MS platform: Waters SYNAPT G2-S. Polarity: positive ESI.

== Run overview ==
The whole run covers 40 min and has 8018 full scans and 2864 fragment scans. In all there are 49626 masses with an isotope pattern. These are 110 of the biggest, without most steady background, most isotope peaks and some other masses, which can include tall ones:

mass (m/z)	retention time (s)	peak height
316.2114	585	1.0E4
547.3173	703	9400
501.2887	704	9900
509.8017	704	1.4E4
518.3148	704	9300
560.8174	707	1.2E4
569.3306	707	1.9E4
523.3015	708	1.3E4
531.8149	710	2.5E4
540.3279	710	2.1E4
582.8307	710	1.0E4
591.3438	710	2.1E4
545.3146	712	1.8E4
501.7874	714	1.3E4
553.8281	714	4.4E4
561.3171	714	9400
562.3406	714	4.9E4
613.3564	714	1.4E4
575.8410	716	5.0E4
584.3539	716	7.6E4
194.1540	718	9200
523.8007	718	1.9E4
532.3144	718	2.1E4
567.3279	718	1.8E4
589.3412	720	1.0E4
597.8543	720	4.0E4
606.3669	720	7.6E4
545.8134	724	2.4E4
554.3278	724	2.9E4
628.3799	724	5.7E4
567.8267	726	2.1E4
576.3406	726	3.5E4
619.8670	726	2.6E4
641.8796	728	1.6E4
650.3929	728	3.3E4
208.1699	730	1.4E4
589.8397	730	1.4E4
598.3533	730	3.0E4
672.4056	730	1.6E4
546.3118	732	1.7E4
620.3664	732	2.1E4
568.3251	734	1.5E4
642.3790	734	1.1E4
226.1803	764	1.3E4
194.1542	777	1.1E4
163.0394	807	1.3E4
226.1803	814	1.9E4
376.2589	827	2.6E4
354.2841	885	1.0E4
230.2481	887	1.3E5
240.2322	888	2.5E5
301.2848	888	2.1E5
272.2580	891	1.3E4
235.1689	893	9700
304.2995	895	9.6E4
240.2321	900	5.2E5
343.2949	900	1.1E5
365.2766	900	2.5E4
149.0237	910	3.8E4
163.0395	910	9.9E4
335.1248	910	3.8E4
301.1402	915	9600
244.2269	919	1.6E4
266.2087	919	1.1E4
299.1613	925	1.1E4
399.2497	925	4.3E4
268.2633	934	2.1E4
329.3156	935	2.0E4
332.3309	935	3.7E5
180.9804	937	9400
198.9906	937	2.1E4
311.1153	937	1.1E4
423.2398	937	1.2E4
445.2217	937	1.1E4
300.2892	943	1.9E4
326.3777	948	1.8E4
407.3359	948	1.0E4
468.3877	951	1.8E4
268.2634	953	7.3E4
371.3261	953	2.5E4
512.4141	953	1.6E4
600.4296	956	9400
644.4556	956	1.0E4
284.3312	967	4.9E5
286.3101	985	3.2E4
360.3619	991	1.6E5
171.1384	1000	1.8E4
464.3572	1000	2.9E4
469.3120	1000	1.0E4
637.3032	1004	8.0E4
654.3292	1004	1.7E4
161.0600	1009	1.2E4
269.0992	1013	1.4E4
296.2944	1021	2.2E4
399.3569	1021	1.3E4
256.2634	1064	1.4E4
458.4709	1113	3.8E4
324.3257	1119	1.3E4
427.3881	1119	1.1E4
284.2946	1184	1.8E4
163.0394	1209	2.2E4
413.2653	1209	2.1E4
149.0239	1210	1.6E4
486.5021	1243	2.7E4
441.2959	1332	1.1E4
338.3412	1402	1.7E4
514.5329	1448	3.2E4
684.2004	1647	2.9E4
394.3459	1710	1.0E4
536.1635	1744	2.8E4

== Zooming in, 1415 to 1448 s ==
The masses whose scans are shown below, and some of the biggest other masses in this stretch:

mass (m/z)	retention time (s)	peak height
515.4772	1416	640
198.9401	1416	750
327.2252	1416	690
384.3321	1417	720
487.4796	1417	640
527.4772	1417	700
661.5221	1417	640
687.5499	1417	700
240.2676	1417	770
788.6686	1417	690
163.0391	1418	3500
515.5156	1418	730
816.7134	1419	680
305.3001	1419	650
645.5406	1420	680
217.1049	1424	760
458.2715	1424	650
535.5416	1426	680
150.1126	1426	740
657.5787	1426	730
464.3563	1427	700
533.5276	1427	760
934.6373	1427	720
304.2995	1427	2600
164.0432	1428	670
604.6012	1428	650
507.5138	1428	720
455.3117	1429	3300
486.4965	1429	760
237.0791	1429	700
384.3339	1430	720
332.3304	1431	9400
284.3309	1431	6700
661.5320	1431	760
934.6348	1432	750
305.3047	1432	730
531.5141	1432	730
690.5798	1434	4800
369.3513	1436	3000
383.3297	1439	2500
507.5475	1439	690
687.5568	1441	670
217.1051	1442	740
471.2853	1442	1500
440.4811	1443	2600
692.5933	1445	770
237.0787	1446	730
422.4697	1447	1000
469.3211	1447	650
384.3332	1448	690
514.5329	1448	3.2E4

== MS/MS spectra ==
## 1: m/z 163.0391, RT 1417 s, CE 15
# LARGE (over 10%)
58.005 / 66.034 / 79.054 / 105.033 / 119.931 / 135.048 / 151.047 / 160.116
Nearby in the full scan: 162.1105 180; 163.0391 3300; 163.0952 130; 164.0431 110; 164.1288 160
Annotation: The ion is C9H7O3+. A better scan would help confirm this.

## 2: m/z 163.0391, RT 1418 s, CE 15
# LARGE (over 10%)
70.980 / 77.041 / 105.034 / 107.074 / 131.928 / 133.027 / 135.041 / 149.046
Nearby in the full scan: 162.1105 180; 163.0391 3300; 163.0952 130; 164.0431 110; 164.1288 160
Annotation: Best ion formula, uncertain: C9H7O3+. Much of the strong signal is not assigned to this ion.

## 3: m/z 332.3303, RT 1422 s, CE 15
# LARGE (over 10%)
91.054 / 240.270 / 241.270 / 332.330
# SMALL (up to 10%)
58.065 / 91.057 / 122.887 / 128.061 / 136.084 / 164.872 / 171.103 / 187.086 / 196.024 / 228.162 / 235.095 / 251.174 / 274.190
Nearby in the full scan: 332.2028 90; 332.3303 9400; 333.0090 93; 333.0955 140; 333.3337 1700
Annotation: [M]+ of C23H42N; a weak lead is Benzyl-dimethyl-tetradecylammonium, CCCCCCCCCCCCCC[N+](C)(C)Cc1ccccc1 or something close to it. Likely class: Benzene and substituted derivatives. A better scan would help confirm this.
Peak assignments: 58.065 C3H8N+; 91.054 C7H7+; 240.270 C16H34N+ (loss of C7H8); 332.330 C23H42N+ precursor

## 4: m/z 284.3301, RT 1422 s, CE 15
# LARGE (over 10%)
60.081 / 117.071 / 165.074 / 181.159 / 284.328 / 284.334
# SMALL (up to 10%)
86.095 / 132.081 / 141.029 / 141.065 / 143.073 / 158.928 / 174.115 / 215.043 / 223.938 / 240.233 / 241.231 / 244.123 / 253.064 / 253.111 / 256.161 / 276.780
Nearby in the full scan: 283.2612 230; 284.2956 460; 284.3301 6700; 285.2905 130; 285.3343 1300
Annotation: Best ion formula, uncertain: C19H42N+. A better scan would help confirm this.

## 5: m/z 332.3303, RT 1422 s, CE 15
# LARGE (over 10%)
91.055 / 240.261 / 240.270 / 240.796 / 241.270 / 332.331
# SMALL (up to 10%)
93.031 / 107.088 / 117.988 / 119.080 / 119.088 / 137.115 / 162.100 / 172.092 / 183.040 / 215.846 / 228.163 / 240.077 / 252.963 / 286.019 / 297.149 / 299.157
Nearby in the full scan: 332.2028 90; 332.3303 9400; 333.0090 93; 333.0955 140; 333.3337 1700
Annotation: [M]+ of C23H42N; a weak lead is Benzyl-dimethyl-tetradecylammonium, CCCCCCCCCCCCCC[N+](C)(C)Cc1ccccc1 or something close to it.

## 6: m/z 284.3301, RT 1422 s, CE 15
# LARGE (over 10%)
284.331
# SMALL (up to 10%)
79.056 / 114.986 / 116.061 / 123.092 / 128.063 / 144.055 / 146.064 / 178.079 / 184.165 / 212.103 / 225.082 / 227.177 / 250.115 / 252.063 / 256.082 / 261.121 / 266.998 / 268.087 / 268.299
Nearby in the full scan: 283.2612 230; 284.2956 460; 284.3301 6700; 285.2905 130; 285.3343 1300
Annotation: Best ion formula, uncertain: C19H42N+. A better scan would help confirm this.

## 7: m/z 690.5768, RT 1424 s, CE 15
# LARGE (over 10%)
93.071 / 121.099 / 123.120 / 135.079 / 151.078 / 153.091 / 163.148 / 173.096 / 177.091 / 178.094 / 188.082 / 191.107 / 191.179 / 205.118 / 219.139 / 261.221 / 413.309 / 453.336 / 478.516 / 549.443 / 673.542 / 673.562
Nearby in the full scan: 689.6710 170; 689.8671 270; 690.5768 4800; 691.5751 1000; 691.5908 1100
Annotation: Small ions: 163.148 C12H19+, 93.071 C7H9+.

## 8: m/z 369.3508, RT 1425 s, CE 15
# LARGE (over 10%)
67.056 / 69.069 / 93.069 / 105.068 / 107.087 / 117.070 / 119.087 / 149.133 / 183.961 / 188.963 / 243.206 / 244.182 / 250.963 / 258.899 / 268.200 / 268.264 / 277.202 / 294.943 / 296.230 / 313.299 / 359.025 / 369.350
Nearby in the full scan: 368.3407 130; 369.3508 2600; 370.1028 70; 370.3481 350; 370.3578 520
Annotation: Best ion formula, uncertain: C27H45+. This spectrum alone may not be enough to confirm it. Much of the strong signal is not assigned to this ion.

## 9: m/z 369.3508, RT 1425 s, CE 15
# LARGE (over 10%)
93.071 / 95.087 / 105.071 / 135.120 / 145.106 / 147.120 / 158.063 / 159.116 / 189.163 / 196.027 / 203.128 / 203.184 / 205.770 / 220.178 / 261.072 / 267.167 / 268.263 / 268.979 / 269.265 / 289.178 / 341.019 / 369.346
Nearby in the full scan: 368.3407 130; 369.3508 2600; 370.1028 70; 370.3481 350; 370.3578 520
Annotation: Best ion formula, uncertain: C27H45+. This spectrum alone may not be enough to confirm it. Much of the strong signal is not assigned to this ion.

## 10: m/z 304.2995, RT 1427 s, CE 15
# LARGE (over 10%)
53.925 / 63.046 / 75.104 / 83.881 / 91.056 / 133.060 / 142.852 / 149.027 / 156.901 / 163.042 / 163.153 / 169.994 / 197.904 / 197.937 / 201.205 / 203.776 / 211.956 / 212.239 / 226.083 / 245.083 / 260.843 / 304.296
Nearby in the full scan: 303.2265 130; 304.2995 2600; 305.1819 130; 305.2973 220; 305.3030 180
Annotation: Best ion formula, uncertain: C21H38N+. Much of the strong signal is not assigned to this ion.

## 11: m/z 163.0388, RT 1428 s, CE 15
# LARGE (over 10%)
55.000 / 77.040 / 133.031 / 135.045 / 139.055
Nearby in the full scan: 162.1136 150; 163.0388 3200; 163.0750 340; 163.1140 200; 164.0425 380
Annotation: C9H7O3+; most likely C9H6O3 as [M+H]+. No structure assigned.

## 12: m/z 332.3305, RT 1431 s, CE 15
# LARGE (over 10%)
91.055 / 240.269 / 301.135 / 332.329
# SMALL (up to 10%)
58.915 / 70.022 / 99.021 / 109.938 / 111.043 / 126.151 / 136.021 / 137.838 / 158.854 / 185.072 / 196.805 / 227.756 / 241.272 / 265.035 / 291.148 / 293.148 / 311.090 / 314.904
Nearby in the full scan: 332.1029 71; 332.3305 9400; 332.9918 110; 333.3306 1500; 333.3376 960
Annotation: [M]+ of C23H42N; a weak lead is Benzyl-dimethyl-tetradecylammonium, CCCCCCCCCCCCCC[N+](C)(C)Cc1ccccc1 or something close to it. Likely class: Benzene and substituted derivatives.
Peak assignments: 91.055 C7H7+; 240.269 C16H34N+ (loss of C7H8); 332.329 C23H42N+ precursor

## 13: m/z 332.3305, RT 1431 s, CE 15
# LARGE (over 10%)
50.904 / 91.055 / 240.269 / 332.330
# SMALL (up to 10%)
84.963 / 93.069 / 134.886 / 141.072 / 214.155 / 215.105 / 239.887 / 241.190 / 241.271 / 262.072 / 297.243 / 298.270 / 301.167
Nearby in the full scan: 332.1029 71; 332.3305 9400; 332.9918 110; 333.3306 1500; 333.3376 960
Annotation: Benzyl-dimethyl-tetradecylammonium, CCCCCCCCCCCCCC[N+](C)(C)Cc1ccccc1 or a close isomer (C23H42N, [M]+). Likely class: Benzene and substituted derivatives.
Ranked candidates for C23H42N [M]+: 0.46 Benzyl-dimethyl-tetradecylammonium, CCCCCCCCCCCCCC[N+](C)(C)Cc1ccccc1; 0.54 none of these
Peak assignments: 91.055 C7H7+; 93.069 C7H9+; 240.269 C16H34N+ (loss of C7H8); 332.330 C23H42N+ precursor

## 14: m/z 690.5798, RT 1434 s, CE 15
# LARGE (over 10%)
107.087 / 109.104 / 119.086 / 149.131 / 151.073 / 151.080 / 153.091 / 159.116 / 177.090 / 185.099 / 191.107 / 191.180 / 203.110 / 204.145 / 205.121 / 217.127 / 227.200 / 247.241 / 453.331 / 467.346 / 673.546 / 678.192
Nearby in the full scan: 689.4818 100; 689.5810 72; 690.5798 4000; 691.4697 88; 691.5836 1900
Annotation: Neutral losses: NH3 to 673.546.

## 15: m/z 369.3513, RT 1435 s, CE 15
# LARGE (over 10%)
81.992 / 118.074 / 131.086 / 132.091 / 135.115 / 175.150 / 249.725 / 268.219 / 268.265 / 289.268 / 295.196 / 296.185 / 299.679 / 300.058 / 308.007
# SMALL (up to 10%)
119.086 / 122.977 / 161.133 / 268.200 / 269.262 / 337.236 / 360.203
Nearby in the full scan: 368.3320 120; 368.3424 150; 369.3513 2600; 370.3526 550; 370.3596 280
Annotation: Not annotated.

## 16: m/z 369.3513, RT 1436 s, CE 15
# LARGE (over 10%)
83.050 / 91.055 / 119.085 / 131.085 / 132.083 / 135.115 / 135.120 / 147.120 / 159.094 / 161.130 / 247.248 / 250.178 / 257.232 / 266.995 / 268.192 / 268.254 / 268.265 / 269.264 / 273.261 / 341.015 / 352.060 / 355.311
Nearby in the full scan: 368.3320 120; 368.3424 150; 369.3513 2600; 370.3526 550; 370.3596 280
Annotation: Best ion formula, uncertain: C27H45+. This spectrum alone may not be enough to confirm it. Much of the strong signal is not assigned to this ion.

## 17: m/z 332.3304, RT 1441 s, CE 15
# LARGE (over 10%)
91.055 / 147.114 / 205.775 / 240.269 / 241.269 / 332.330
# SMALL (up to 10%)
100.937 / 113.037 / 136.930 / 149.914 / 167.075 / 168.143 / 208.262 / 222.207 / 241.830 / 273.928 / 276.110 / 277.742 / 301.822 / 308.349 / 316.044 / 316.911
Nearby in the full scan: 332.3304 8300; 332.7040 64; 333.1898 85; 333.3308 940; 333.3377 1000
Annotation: [M]+ of C23H42N; a weak lead is Benzyl-dimethyl-tetradecylammonium, CCCCCCCCCCCCCC[N+](C)(C)Cc1ccccc1 or something close to it. Likely class: Benzene and substituted derivatives.
Peak assignments: 91.055 C7H7+; 240.269 C16H34N+ (loss of C7H8); 332.330 C23H42N+ precursor

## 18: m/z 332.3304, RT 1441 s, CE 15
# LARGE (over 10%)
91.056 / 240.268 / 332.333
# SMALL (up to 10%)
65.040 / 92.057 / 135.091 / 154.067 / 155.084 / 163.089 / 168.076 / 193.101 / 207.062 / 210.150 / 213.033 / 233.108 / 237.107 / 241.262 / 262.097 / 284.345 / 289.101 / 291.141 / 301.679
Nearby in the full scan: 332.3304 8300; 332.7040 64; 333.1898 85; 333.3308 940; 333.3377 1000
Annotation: Likely Benzyl-dimethyl-tetradecylammonium, CCCCCCCCCCCCCC[N+](C)(C)Cc1ccccc1 or a close isomer (C23H42N, [M]+). Likely class: Benzene and substituted derivatives.
Peak assignments: 240.268 C16H34N+ (loss of C7H8); 332.333 C23H42N+ precursor

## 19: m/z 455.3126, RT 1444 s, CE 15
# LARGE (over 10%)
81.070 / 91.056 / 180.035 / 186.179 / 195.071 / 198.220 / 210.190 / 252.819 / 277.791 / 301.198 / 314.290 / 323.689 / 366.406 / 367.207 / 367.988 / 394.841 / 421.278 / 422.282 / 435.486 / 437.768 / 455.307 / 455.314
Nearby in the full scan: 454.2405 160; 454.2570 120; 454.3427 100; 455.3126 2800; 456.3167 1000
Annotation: Neutral losses: C2H8NO4P to 314.290. Small ions: 81.070 C6H9+.

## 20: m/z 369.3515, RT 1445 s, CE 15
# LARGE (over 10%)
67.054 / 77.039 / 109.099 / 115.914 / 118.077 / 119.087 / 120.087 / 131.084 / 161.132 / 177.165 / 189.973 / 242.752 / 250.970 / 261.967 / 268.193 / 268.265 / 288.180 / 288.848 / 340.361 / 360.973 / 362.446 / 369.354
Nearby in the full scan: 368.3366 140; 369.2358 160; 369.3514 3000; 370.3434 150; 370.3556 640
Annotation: Best ion formula, uncertain: C27H45+. This spectrum alone may not be enough to confirm it. Much of the strong signal is not assigned to this ion.

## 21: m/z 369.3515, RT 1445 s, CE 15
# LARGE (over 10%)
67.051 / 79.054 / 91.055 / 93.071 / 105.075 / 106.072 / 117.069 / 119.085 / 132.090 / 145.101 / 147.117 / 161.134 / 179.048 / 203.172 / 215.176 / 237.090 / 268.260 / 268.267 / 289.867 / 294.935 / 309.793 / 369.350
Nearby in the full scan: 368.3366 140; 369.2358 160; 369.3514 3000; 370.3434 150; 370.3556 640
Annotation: Best ion formula, uncertain: C27H45+. This spectrum alone may not be enough to confirm it. Much of the strong signal is not assigned to this ion.

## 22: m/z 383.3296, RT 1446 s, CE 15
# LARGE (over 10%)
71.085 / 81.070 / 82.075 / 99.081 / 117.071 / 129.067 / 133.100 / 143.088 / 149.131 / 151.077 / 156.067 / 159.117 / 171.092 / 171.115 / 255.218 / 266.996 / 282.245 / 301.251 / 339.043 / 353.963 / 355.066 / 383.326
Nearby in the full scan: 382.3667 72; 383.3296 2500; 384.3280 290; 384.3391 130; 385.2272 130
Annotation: Best ion formula, uncertain: C27H43O+. This spectrum alone may not be enough to confirm it.

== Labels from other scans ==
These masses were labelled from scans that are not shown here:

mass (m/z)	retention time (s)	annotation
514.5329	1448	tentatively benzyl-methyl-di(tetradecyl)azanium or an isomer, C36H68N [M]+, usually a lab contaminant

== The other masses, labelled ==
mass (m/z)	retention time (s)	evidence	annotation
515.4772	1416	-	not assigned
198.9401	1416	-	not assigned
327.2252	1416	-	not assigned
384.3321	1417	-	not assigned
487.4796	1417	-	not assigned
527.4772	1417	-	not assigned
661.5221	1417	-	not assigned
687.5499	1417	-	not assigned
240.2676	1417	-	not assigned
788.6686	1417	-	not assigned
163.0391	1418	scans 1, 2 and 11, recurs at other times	probably C9H6O3 [M+H]+ (perhaps background, or a peak's tail)
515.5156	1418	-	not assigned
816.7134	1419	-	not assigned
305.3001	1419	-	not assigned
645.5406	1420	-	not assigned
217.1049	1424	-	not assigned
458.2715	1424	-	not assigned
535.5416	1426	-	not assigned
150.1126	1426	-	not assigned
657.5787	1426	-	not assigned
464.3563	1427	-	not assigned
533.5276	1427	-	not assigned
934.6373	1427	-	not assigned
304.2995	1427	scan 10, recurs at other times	tentatively C21H38N+ (the spectrum may be mixed) (perhaps background, or a peak's tail)
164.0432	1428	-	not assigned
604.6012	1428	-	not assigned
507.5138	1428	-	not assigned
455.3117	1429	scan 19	not assigned
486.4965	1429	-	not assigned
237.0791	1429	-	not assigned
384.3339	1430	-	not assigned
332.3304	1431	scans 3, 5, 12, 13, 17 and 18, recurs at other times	Benzyl-dimethyl-tetradecylammonium or an isomer, C23H42N [M]+, usually a lab contaminant (perhaps background, or a peak's tail)
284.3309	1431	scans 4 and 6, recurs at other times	tentatively C19H42N+ (perhaps background, or a peak's tail)
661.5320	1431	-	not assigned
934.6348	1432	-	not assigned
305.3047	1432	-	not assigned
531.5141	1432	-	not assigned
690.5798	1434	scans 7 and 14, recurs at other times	not assigned (perhaps background, or a peak's tail)
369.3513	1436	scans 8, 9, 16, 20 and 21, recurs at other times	tentatively C27H45+ (the spectrum may be mixed) (perhaps background, or a peak's tail)
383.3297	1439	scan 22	tentatively C27H43O+
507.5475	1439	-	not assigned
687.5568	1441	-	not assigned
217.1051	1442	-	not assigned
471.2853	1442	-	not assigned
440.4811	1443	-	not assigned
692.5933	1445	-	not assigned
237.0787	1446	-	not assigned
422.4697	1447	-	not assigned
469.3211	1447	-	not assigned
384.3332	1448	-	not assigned